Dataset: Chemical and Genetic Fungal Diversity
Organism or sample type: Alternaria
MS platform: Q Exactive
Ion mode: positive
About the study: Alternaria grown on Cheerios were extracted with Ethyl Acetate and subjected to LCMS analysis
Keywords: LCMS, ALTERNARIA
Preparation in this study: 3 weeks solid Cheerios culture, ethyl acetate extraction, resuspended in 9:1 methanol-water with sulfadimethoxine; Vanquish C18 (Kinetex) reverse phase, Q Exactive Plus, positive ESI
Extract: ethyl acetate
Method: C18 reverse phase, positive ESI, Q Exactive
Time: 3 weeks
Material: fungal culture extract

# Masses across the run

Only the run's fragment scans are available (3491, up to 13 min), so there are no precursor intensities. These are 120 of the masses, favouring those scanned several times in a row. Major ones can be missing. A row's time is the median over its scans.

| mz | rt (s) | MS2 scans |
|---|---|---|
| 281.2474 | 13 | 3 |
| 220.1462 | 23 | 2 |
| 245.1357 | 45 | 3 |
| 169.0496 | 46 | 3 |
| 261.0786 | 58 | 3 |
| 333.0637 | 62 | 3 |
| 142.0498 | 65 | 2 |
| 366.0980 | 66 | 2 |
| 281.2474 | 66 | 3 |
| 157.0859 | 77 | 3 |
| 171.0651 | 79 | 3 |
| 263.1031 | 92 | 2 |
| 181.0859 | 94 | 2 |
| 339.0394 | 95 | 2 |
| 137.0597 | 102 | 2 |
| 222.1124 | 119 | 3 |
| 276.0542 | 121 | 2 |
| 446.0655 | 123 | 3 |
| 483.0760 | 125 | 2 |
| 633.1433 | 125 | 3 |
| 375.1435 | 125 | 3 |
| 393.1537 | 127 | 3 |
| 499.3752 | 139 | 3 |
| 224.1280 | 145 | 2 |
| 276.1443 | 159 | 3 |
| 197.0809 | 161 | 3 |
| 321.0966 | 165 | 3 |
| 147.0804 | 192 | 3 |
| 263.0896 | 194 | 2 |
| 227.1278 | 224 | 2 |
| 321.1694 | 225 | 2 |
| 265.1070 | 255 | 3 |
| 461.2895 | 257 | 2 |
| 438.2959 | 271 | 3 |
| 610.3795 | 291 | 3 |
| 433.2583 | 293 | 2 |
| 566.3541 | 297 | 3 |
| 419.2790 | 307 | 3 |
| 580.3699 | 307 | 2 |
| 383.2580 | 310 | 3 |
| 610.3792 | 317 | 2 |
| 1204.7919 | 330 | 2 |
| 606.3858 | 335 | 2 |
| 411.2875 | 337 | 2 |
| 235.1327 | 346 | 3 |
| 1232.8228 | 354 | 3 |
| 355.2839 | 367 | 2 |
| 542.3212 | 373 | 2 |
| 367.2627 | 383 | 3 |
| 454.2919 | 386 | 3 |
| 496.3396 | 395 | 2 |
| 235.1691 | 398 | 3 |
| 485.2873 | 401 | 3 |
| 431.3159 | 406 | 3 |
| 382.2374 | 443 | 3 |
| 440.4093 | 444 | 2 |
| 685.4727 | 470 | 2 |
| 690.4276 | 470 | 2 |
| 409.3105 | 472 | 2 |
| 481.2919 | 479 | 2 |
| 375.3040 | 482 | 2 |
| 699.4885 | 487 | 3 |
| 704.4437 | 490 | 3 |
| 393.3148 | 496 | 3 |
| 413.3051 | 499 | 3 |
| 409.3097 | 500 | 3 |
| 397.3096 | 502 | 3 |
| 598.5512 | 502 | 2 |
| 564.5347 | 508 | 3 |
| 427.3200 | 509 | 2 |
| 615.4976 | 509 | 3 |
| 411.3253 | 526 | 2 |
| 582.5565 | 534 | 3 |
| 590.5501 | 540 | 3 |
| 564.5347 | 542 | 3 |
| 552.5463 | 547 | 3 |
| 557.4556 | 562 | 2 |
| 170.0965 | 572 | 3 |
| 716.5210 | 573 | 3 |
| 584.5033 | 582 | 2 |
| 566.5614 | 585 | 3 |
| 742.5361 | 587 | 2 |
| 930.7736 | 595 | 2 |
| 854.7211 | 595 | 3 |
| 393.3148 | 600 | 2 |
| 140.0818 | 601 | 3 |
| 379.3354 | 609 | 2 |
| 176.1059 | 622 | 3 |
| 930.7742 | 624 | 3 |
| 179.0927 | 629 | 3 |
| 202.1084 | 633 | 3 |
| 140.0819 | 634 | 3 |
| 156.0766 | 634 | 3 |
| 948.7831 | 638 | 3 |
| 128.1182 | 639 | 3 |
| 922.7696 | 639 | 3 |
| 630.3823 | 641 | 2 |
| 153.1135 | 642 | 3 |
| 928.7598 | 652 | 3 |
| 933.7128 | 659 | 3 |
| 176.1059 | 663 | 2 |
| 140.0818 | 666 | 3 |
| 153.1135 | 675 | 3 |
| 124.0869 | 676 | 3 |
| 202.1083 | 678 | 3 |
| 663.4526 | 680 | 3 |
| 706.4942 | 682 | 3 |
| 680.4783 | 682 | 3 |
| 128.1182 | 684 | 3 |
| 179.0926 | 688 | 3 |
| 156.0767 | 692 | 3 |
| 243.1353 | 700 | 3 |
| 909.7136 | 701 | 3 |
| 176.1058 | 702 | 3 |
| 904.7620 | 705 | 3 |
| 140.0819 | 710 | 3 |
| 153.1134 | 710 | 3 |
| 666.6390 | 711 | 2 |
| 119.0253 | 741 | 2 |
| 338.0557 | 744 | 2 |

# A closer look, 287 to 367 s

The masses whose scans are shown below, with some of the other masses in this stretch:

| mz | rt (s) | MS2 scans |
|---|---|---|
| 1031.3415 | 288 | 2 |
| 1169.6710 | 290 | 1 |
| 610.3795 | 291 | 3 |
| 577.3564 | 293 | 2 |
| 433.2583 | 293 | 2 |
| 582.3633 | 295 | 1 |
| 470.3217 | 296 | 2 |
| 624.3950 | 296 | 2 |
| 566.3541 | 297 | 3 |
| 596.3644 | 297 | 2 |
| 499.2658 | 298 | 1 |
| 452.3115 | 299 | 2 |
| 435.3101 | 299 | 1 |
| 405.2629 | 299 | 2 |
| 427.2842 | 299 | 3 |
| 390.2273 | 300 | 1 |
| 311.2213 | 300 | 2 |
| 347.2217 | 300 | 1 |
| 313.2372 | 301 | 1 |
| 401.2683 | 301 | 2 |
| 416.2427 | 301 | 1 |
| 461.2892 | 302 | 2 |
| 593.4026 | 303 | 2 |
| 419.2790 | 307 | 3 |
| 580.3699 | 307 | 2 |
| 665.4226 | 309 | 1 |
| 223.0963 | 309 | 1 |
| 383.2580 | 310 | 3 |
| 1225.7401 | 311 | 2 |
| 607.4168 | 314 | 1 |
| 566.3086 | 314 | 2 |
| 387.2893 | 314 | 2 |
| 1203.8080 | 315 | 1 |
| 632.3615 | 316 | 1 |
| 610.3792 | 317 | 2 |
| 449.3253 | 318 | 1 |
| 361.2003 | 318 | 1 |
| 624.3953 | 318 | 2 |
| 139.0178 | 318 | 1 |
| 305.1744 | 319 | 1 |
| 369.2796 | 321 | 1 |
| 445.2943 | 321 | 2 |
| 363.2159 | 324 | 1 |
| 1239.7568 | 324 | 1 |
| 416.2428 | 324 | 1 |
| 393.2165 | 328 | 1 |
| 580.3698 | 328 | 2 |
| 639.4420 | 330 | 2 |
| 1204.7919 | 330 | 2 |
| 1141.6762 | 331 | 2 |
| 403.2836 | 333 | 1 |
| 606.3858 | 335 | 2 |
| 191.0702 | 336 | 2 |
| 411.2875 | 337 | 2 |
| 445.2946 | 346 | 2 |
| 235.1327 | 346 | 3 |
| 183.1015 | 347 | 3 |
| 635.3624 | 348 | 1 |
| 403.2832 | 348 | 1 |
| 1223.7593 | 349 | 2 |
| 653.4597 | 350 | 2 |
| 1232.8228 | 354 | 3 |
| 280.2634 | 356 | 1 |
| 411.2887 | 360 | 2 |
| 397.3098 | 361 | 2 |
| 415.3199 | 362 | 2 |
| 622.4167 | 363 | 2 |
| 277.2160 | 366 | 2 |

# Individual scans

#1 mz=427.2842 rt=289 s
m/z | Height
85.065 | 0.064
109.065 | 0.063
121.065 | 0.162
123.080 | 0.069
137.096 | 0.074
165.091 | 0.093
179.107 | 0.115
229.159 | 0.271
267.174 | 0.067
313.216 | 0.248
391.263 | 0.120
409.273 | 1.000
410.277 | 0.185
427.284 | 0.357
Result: The ion is C27H39O4+. Confidence 1.00.
Peak assignments:
m/z 427.284 precursor
m/z 409.273 C27H37O3+
m/z 391.263 C27H35O2+
m/z 313.216 C21H29O2+
m/z 267.174 C19H23O+
m/z 229.159 C16H21O+
m/z 179.107 C11H15O2+
m/z 165.091 C10H13O2+
m/z 137.096 C9H13O+
m/z 123.080 C8H11O+
m/z 121.065 C8H9O+
m/z 109.065 C7H9O+
m/z 85.065 C5H9O+

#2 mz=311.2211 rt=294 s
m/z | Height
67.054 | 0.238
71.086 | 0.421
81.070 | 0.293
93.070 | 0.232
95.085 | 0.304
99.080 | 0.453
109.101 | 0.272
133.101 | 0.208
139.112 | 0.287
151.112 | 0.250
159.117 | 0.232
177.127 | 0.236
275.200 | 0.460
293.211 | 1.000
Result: The ion is C18H31O4+. Confidence 1.00.
Peak assignments:
m/z 293.211 C18H29O3+
m/z 275.200 C18H27O2+
m/z 177.127 C12H17O+
m/z 159.117 C12H15+
m/z 151.112 C10H15O+
m/z 139.112 C9H15O+
m/z 133.101 C10H13+
m/z 109.101 C8H13+
m/z 99.080 C6H11O+
m/z 95.085 C7H11+
m/z 93.070 C7H9+
m/z 81.070 C6H9+
m/z 71.086 C5H11+
m/z 67.054 C5H7+

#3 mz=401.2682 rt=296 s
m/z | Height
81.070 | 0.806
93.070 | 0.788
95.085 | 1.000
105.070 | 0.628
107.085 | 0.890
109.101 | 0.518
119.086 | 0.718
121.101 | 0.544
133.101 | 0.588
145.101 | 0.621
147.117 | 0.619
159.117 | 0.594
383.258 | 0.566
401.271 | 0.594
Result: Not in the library, but it fragments like terpestacin (CC1=CCC2(C)C(=O)C(=O)C(=C(C)CO)C2CCC(C)C(O)CCC(C)=CCC1) offset by -2.0157 = -H2. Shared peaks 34, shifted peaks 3. That gives C25H36O4 ([M+H]+). Probably two fewer hydrogens (one more ring or double bond); the site is not known. The formula is firmer than the structure.
Peak assignments:
m/z 401.271 precursor
m/z 383.258 C25H35O3+
m/z 159.117 C12H15+
m/z 147.117 C11H15+
m/z 145.101 C11H13+
m/z 133.101 C10H13+
m/z 121.101 C9H13+
m/z 119.086 C9H11+
m/z 109.101 C8H13+
m/z 107.085 C8H11+
m/z 105.070 C8H9+
m/z 95.085 C7H11+
m/z 93.070 C7H9+
m/z 81.070 C6H9+

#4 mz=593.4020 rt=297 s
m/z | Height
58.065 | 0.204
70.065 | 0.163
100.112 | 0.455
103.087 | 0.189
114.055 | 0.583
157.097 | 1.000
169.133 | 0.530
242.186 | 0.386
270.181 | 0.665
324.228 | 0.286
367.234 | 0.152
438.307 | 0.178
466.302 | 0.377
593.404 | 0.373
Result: Ion C30H53N6O6+, likely [M+H]+ of C30H52N6O6; structure open. Confidence 0.99.
Peak assignments:
m/z 593.404 precursor
m/z 466.302 C23H40N5O5+
m/z 438.307 C22H40N5O4+
m/z 367.234 C18H31N4O4+
m/z 324.228 C17H30N3O3+
m/z 270.181 C13H24N3O3+
m/z 242.186 C12H24N3O2+
m/z 169.133 C9H17N2O+
m/z 157.097 C7H13N2O2+
m/z 114.055 C5H8NO2+
m/z 103.087 C4H11N2O+
m/z 100.112 C6H14N+
m/z 70.065 C4H8N+
m/z 58.065 C3H8N+

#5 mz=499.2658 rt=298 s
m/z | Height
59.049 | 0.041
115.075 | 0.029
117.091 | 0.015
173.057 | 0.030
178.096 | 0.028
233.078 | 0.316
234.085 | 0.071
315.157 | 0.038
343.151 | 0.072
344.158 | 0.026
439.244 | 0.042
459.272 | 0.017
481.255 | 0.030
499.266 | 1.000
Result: Ion C27H40NaO7+, likely [M+Na]+ of C27H40O7; structure open. Confidence 0.96.
Peak assignments:
m/z 499.266 precursor
m/z 481.255 C27H38NaO6+
m/z 439.244 C25H36NaO5+
m/z 343.151 C18H24NaO5+
m/z 315.157 C17H24NaO4+
m/z 234.085 C11H15NaO4+•
m/z 233.078 C11H14NaO4+
m/z 173.057 C9H10NaO2+
m/z 117.091 C6H13O2+
m/z 115.075 C6H11O2+
m/z 59.049 C3H7O+
Structure candidates for C27H40O7 [M+Na]+, most likely first:
asnovolin I, COC(=O)CCC1(C)C(C(C)(C)O)CCC(C)C12CC1(C)C(C)=C(C(=O)OC)C(=O)C(C)=C1O2, p=13%
other, p=87%

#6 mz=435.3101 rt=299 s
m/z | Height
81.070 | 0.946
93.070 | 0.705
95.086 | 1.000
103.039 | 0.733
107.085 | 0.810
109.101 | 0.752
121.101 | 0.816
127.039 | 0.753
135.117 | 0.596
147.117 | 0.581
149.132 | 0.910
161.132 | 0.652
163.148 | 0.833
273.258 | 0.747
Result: The ion is C26H43O5+. Confidence 0.95. Likely class: Prenol lipids.
Peak assignments:
m/z 273.258 C20H33+
m/z 163.148 C12H19+
m/z 161.132 C12H17+
m/z 149.132 C11H17+
m/z 147.117 C11H15+
m/z 135.117 C10H15+
m/z 127.039 C6H7O3+
m/z 121.101 C9H13+
m/z 109.101 C8H13+
m/z 107.085 C8H11+
m/z 103.039 C4H7O3+
m/z 95.086 C7H11+
m/z 93.070 C7H9+
m/z 81.070 C6H9+

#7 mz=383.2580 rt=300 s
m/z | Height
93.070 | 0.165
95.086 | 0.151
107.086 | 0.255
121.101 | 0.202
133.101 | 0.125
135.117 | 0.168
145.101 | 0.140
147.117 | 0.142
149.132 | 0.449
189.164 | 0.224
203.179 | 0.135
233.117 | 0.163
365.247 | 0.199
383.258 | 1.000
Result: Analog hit: terpestacin | CC1=CCC2(C)C(=O)C(O)=C(C(C)CO)C2CC=C(C)C(O)CCC(C)=CCC1 | [M+H-H2O]+ | delta -2.0157 | -H2. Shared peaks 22, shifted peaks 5. Ion formula C25H35O3+. The formula is firmer than the structure.
Peak assignments:
m/z 383.258 precursor
m/z 365.247 C25H33O2+
m/z 189.164 C14H21+
m/z 149.132 C11H17+
m/z 147.117 C11H15+
m/z 145.101 C11H13+
m/z 135.117 C10H15+
m/z 133.101 C10H13+
m/z 121.101 C9H13+
m/z 107.086 C8H11+
m/z 95.086 C7H11+
m/z 93.070 C7H9+

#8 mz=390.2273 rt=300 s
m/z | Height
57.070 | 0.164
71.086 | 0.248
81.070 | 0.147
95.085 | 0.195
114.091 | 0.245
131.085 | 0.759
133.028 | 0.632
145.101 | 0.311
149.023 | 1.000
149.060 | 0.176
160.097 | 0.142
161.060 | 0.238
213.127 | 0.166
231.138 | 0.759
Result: The ion is C22H32NO5+. Confidence 1.00. Likely class: Naphthofurans.
Peak assignments:
m/z 231.138 C15H19O2+
m/z 213.127 C15H17O+
m/z 161.060 C10H9O2+
m/z 160.097 C7H14NO3+
m/z 149.060 C9H9O2+
m/z 149.023 C8H5O3+
m/z 145.101 C11H13+
m/z 133.028 C8H5O2+
m/z 131.085 C10H11+
m/z 114.091 C6H12NO+
m/z 95.085 C7H11+
m/z 81.070 C6H9+
m/z 71.086 C5H11+
m/z 57.070 C4H9+

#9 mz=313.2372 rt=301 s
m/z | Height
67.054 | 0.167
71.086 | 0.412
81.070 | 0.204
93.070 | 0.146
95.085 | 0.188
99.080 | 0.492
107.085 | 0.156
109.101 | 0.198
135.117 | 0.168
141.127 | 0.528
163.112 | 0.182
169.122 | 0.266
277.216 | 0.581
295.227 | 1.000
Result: Level 3: related to FA 18:2;O, with +O (+15.9949 Da). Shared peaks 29, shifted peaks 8. Ion C18H33O4+, neutral C18H32O4. Most simply an extra oxygen (hydroxylated or oxidized form), position undetermined. The link is tentative.
Peak assignments:
m/z 295.227 C18H31O3+
m/z 277.216 C18H29O2+
m/z 169.122 C10H17O2+
m/z 163.112 C11H15O+
m/z 135.117 C10H15+
m/z 109.101 C8H13+
m/z 107.085 C8H11+
m/z 99.080 C6H11O+
m/z 95.085 C7H11+
m/z 93.070 C7H9+
m/z 81.070 C6H9+
m/z 71.086 C5H11+
m/z 67.054 C5H7+

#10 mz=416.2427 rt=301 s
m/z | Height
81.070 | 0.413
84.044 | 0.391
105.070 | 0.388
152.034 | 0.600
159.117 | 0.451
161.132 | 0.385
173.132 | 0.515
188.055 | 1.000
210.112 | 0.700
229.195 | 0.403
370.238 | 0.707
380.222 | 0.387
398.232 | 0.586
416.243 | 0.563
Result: Ion C24H34NO5+, likely [M+H]+ of C24H33NO5; structure open. Confidence 0.95.
Peak assignments:
m/z 416.243 precursor
m/z 398.232 C24H32NO4+
m/z 380.222 C24H30NO3+
m/z 370.238 C23H32NO3+
m/z 229.195 C17H25+
m/z 210.112 C11H16NO3+
m/z 188.055 C7H10NO5+
m/z 173.132 C13H17+
m/z 161.132 C12H17+
m/z 159.117 C12H15+
m/z 152.034 C7H6NO3+
m/z 105.070 C8H9+
m/z 84.044 C4H6NO+
m/z 81.070 C6H9+

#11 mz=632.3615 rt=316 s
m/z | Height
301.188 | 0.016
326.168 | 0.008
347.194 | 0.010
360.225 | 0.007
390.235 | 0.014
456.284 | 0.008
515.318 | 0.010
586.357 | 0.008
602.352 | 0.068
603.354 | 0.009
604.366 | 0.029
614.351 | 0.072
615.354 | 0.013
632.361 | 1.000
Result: Ion C30H51N5NaO8+, likely [M+Na]+ of C30H51N5O8; structure open. Confidence 0.97. Likely class: Peptidomimetics.
Peak assignments:
m/z 632.361 precursor
m/z 614.351 C30H49N5NaO7+
m/z 604.366 C29H51N5NaO7+
m/z 602.352 C29H49N5NaO7+
m/z 586.357 C29H49N5NaO6+
m/z 515.318 C26H44N4NaO5+
m/z 456.284 C24H39N3NaO4+
m/z 347.194 C17H28N2NaO4+
m/z 301.188 C16H26N2NaO2+

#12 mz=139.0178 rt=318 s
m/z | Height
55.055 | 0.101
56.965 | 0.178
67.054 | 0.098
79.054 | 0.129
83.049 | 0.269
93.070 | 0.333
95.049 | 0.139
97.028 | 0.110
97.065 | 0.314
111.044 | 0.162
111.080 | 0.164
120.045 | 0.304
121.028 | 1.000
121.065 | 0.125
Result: Probably not a sample metabolite as such: calcium adduct ion, CaC4H7N2O+. This scan alone may not settle the call. Confidence 0.77.

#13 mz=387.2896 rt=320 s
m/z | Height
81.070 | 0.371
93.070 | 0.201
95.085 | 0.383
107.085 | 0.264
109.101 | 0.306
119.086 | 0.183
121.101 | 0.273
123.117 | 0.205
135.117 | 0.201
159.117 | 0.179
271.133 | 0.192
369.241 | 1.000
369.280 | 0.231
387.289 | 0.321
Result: The ion is C25H39O3+. Confidence 1.00. Likely class: Prenol lipids.
Peak assignments:
m/z 387.289 precursor
m/z 159.117 C12H15+
m/z 135.117 C10H15+
m/z 123.117 C9H15+
m/z 121.101 C9H13+
m/z 119.086 C9H11+
m/z 109.101 C8H13+
m/z 107.085 C8H11+
m/z 95.085 C7H11+
m/z 93.070 C7H9+
m/z 81.070 C6H9+

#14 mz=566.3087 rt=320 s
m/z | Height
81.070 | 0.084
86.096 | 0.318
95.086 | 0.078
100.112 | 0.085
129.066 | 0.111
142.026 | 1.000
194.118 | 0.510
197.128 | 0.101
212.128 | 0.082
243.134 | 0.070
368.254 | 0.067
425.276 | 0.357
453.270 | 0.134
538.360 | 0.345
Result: Ion C26H49NO10P+, likely [M+H]+ of C26H48NO10P; structure open. Confidence 0.86.
Peak assignments:
m/z 212.128 C11H18NO3+
m/z 194.118 C11H16NO2+
m/z 142.026 C2H9NO4P+
m/z 100.112 C6H14N+
m/z 95.086 C7H11+
m/z 86.096 C5H12N+
m/z 81.070 C6H9+

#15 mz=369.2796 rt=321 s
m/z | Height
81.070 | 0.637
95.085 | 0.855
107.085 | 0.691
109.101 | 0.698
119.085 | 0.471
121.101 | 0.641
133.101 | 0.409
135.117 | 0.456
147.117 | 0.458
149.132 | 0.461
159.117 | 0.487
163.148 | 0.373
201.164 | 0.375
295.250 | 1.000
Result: The ion is C25H37O2+. Confidence 0.98.
Peak assignments:
m/z 201.164 C15H21+
m/z 163.148 C12H19+
m/z 159.117 C12H15+
m/z 149.132 C11H17+
m/z 147.117 C11H15+
m/z 135.117 C10H15+
m/z 133.101 C10H13+
m/z 121.101 C9H13+
m/z 119.085 C9H11+
m/z 109.101 C8H13+
m/z 107.085 C8H11+
m/z 95.085 C7H11+
m/z 81.070 C6H9+

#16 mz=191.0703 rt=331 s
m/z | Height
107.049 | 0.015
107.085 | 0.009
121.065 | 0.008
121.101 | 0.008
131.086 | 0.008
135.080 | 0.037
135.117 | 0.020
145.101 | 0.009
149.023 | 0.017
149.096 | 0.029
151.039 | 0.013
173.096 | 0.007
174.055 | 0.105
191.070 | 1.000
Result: The ion is C11H11O3+. Possibly formed in the source.

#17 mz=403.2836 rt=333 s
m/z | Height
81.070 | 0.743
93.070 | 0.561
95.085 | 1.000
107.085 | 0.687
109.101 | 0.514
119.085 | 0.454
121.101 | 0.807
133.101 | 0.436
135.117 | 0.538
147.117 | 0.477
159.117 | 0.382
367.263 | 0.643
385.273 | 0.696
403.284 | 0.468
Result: Tentatively terpestacin, CC1=CCC2(C)C(=O)C(O)=C(C(C)CO)C2CC=C(C)C(O)CCC(C)=CCC1 (C25H38O4, [M+H]+). Confidence 0.51.
Peak assignments:
m/z 403.284 precursor
m/z 385.273 C25H37O3+
m/z 367.263 C25H35O2+
m/z 159.117 C12H15+
m/z 147.117 C11H15+
m/z 135.117 C10H15+
m/z 133.101 C10H13+
m/z 121.101 C9H13+
m/z 119.085 C9H11+
m/z 109.101 C8H13+
m/z 107.085 C8H11+
m/z 95.085 C7H11+
m/z 93.070 C7H9+
m/z 81.070 C6H9+
Structure candidates for C25H38O4 [M+H]+, most likely first:
terpestacin, CC1=CCC2(C)C(=O)C(O)=C(C(C)CO)C2CC=C(C)C(O)CCC(C)=CCC1, p=51%
other, p=49%

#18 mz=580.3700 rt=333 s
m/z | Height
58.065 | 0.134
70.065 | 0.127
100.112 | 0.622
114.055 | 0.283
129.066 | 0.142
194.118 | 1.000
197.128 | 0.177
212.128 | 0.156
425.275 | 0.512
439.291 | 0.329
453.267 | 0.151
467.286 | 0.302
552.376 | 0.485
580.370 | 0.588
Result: [M+H]+ of C29H49N5O7; probably destruxin B2, CC(C)CC1OC(=O)CCNC(=O)C(C)N(C)C(=O)C(C(C)C)N(C)C(=O)C(C(C)C)NC(=O)C2CCCN2C1=O or a near isomer. Confidence 0.78. Likely class: Peptidomimetics.
Peak assignments:
m/z 580.370 precursor
m/z 552.376 C28H50N5O6+
m/z 467.286 C23H39N4O6+
m/z 439.291 C22H39N4O5+
m/z 425.275 C21H37N4O5+
m/z 212.128 C11H18NO3+
m/z 197.128 C10H17N2O2+
m/z 194.118 C11H16NO2+
m/z 129.066 C5H9N2O2+
m/z 114.055 C5H8NO2+
m/z 100.112 C6H14N+
m/z 70.065 C4H8N+
m/z 58.065 C3H8N+

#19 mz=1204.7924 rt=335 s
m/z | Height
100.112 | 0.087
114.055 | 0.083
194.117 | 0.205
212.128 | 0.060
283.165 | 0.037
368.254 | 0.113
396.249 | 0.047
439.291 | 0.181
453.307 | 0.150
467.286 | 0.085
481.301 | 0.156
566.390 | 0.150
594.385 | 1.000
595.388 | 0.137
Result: Best ion formula, uncertain: C60H106N11O14+. Another ion of the same compound would help confirm this. Some main peaks are unassigned, so the spectrum may be mixed.

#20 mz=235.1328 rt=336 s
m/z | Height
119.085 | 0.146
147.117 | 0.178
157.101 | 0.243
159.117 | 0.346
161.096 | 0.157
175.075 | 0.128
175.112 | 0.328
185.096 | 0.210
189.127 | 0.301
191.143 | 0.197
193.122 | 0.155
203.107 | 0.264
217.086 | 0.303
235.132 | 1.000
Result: Ion C14H19O3+, likely [M+H]+ of C14H18O3; structure open. Confidence 0.90. Likely class: Pyrans.
Peak assignments:
m/z 235.132 precursor
m/z 203.107 C13H15O2+
m/z 193.122 C12H17O2+
m/z 191.143 C13H19O+
m/z 189.127 C13H17O+
m/z 185.096 C13H13O+
m/z 175.112 C12H15O+
m/z 175.075 C11H11O2+
m/z 161.096 C11H13O+
m/z 159.117 C12H15+
m/z 157.101 C12H13+
m/z 147.117 C11H15+
m/z 119.085 C9H11+
Structure candidates for C14H18O3 [M+H]+, most likely first:
Phomenin B, CC=C(C)C=C(C)c1cc(OC)c(C)c(=O)o1, p=28%
CC=C(C)C=C(C)c1oc(=O)cc(OC)c1C, p=14%
CCC=C(C)C=Cc1cc(OC)c(C)c(=O)o1, p=4%
other, p=54%

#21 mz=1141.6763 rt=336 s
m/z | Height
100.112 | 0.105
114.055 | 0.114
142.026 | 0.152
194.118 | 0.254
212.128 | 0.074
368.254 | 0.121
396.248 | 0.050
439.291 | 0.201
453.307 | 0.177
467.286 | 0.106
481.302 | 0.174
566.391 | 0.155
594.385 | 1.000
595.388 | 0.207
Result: Fragments with one fitting formula: 114.055 C5H8NO2+, 100.112 C6H14N+.

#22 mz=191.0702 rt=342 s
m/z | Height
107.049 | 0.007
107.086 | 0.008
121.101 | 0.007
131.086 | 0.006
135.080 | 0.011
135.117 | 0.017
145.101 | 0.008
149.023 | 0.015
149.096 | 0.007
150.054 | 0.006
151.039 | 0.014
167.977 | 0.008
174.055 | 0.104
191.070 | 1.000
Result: Probably not a sample metabolite as such: calcium adduct ion, CaC5H15N2O3+. Confidence 0.74.

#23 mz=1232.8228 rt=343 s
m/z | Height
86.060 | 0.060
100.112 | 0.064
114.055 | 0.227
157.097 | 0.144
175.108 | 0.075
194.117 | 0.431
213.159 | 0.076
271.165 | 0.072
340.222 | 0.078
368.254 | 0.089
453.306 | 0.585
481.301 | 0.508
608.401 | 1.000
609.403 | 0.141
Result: The ion is C62H110N11O14+. Another ion of the same compound would help confirm this. Confidence 0.91.
Peak assignments:
m/z 368.254 C19H34N3O4+
m/z 340.222 C17H30N3O4+
m/z 271.165 C13H23N2O4+
m/z 213.159 C11H21N2O2+
m/z 194.117 C11H16NO2+
m/z 175.108 C7H15N2O3+
m/z 157.097 C7H13N2O2+
m/z 114.055 C5H8NO2+
m/z 100.112 C6H14N+
m/z 86.060 C4H8NO+

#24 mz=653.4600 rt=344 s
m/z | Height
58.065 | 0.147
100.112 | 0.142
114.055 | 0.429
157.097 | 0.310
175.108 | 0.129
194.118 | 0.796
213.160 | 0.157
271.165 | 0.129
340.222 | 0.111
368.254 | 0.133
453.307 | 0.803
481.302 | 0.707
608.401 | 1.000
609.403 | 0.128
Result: Best ion formula, uncertain: C33H61N6O7+. Confidence 0.55.
Peak assignments:
m/z 608.401 C31H54N5O7+
m/z 481.302 C24H41N4O6+
m/z 453.307 C23H41N4O5+
m/z 368.254 C19H34N3O4+
m/z 340.222 C17H30N3O4+
m/z 271.165 C13H23N2O4+
m/z 213.160 C11H21N2O2+
m/z 194.118 C11H16NO2+
m/z 175.108 C7H15N2O3+
m/z 157.097 C7H13N2O2+
m/z 114.055 C5H8NO2+
m/z 100.112 C6H14N+
m/z 58.065 C3H8N+

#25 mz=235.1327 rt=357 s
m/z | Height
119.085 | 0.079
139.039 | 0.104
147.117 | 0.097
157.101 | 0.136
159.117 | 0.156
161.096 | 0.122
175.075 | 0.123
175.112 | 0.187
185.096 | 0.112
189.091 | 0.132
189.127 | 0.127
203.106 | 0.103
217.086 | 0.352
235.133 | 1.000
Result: Ion C14H19O3+, likely [M+H]+ of C14H18O3; structure open. Confidence 0.89. Likely class: Pyrans.
Peak assignments:
m/z 235.133 precursor
m/z 203.106 C13H15O2+
m/z 189.127 C13H17O+
m/z 189.091 C12H13O2+
m/z 185.096 C13H13O+
m/z 175.112 C12H15O+
m/z 175.075 C11H11O2+
m/z 161.096 C11H13O+
m/z 159.117 C12H15+
m/z 157.101 C12H13+
m/z 147.117 C11H15+
m/z 139.039 C7H7O3+
m/z 119.085 C9H11+
Structure candidates for C14H18O3 [M+H]+, most likely first:
Phomenin B, CC=C(C)C=C(C)c1cc(OC)c(C)c(=O)o1, p=28%
CC=C(C)C=C(C)c1oc(=O)cc(OC)c1C, p=14%
CCC=C(C)C=Cc1cc(OC)c(C)c(=O)o1, p=4%
other, p=54%

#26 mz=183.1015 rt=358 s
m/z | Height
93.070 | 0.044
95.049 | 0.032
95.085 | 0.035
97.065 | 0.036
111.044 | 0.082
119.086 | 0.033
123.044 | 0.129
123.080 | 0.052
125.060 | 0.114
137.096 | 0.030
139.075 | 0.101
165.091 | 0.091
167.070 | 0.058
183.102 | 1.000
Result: Ion C10H15O3+, likely [M+H]+ of C10H14O3; structure open. Confidence 0.86.
Peak assignments:
m/z 183.102 precursor
m/z 167.070 C9H11O3+
m/z 165.091 C10H13O2+
m/z 139.075 C8H11O2+
m/z 137.096 C9H13O+
m/z 125.060 C7H9O2+
m/z 123.080 C8H11O+
m/z 123.044 C7H7O2+
m/z 119.086 C9H11+
m/z 111.044 C6H7O2+
m/z 97.065 C6H9O+
m/z 95.085 C7H11+
m/z 95.049 C6H7O+
m/z 93.070 C7H9+

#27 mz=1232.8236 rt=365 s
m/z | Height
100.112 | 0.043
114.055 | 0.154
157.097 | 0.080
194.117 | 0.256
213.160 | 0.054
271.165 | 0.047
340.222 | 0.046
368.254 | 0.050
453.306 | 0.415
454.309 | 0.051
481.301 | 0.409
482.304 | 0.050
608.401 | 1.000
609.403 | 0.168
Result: Ion C62H110N11O14+, likely [2M+NH4]+ of C31H53N5O7; structure open. Confidence 0.92. Likely class: Peptidomimetics. Another ion of the same compound would help confirm this.
Peak assignments:
m/z 368.254 C19H34N3O4+
m/z 340.222 C17H30N3O4+
m/z 271.165 C13H23N2O4+
m/z 213.160 C11H21N2O2+
m/z 194.117 C11H16NO2+
m/z 157.097 C7H13N2O2+
m/z 114.055 C5H8NO2+
m/z 100.112 C6H14N+

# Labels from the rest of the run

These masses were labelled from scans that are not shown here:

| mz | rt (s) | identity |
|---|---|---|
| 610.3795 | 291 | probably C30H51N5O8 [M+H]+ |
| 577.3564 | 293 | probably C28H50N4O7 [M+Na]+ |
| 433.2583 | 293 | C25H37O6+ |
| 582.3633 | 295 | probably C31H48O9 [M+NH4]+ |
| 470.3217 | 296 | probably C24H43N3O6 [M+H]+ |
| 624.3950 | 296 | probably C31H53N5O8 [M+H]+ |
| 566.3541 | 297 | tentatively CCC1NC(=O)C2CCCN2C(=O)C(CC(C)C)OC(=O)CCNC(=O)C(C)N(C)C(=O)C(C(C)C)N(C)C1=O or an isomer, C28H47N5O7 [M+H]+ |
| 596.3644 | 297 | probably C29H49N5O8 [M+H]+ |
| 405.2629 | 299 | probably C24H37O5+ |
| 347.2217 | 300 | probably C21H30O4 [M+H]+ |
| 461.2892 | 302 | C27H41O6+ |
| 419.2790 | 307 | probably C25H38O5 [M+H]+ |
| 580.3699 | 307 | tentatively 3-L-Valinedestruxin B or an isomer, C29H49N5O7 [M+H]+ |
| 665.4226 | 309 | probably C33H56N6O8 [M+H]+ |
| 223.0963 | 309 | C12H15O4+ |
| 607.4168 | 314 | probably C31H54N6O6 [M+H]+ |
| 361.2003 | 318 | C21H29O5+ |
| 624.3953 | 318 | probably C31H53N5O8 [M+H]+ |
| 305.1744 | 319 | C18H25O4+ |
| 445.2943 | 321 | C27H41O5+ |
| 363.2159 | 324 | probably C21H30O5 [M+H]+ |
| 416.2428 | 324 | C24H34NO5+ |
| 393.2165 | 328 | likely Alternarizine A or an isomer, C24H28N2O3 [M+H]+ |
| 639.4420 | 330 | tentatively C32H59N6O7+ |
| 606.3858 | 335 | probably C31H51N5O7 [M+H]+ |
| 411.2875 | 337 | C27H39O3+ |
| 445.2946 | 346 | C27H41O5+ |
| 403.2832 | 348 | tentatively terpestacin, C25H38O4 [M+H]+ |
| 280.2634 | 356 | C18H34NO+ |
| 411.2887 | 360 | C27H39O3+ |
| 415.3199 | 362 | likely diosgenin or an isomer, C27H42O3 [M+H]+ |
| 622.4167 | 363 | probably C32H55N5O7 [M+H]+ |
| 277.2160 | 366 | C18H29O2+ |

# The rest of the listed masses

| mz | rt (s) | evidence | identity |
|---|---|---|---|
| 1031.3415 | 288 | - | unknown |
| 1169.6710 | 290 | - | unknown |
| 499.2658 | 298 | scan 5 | probably C27H40O7 [M+Na]+ |
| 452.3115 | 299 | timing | probably [M+H-H2O]+ of the molecule that gives 470.3217 (C24H43N3O6) |
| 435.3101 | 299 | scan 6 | C26H43O5+ |
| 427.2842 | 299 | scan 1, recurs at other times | C27H39O4+ (perhaps background, or a peak's tail) |
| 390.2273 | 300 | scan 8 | C22H32NO5+ |
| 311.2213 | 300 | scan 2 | C18H31O4+ |
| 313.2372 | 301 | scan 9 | C18H33O4+ |
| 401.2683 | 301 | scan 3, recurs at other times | probably C25H36O4 [M+H]+ (perhaps background, or a peak's tail) |
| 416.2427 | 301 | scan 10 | probably C24H33NO5 [M+H]+ |
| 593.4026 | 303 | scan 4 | probably C30H52N6O6 [M+H]+ |
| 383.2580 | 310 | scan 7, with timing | probably [M+H-2H2O]+ of the molecule that gives 419.2790 (C25H38O5) |
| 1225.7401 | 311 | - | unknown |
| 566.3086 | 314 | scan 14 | probably C26H48NO10P [M+H]+ |
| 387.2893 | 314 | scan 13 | C25H39O3+ |
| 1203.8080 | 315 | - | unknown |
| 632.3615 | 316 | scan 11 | probably C30H51N5O8 [M+Na]+ |
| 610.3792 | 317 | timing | probably [M+H]+ of the molecule that gives 632.3615 (C30H51N5O8) |
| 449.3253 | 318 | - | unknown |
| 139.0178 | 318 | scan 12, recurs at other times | probably a calcium adduct ion (perhaps background, or a peak's tail) |
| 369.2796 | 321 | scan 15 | C25H37O2+ |
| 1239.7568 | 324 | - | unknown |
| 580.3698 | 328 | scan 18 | likely destruxin B2 or an isomer, C29H49N5O7 [M+H]+ |
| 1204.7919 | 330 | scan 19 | tentatively C60H106N11O14+ (the spectrum may be mixed) |
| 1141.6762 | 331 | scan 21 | unknown |
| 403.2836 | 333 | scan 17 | tentatively terpestacin, C25H38O4 [M+H]+ |
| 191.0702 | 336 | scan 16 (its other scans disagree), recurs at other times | probably C11H11O3+ (perhaps background, or a peak's tail) |
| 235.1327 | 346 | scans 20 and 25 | probably C14H18O3 [M+H]+ |
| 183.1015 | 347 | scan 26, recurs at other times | probably C10H14O3 [M+H]+ (perhaps background, or a peak's tail) |
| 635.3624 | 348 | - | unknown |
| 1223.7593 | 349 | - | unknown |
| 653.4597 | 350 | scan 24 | tentatively C33H61N6O7+ |
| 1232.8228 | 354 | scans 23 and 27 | probably C31H53N5O7 [2M+NH4]+ |
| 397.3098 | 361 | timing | probably [M+H-H2O]+ of the molecule that gives 415.3199 (likely diosgenin or an isomer) |

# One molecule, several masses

- At 296 s, 2 masses probably come from one molecule, C24H43N3O6: 470.3217 [M+H]+ and 452.3115 [M+H-H2O]+.
- At 307 s, 2 masses probably come from one molecule, C25H38O5: 419.2790 [M+H]+ and 383.2580 [M+H-2H2O]+.
- At 316 s, 2 masses probably come from one molecule, C30H51N5O8: 632.3615 [M+Na]+ and 610.3792 [M+H]+.
- At 362 s, 2 masses probably come from one molecule, likely diosgenin or an isomer (C27H42O3): 415.3199 [M+H]+ and 397.3098 [M+H-H2O]+.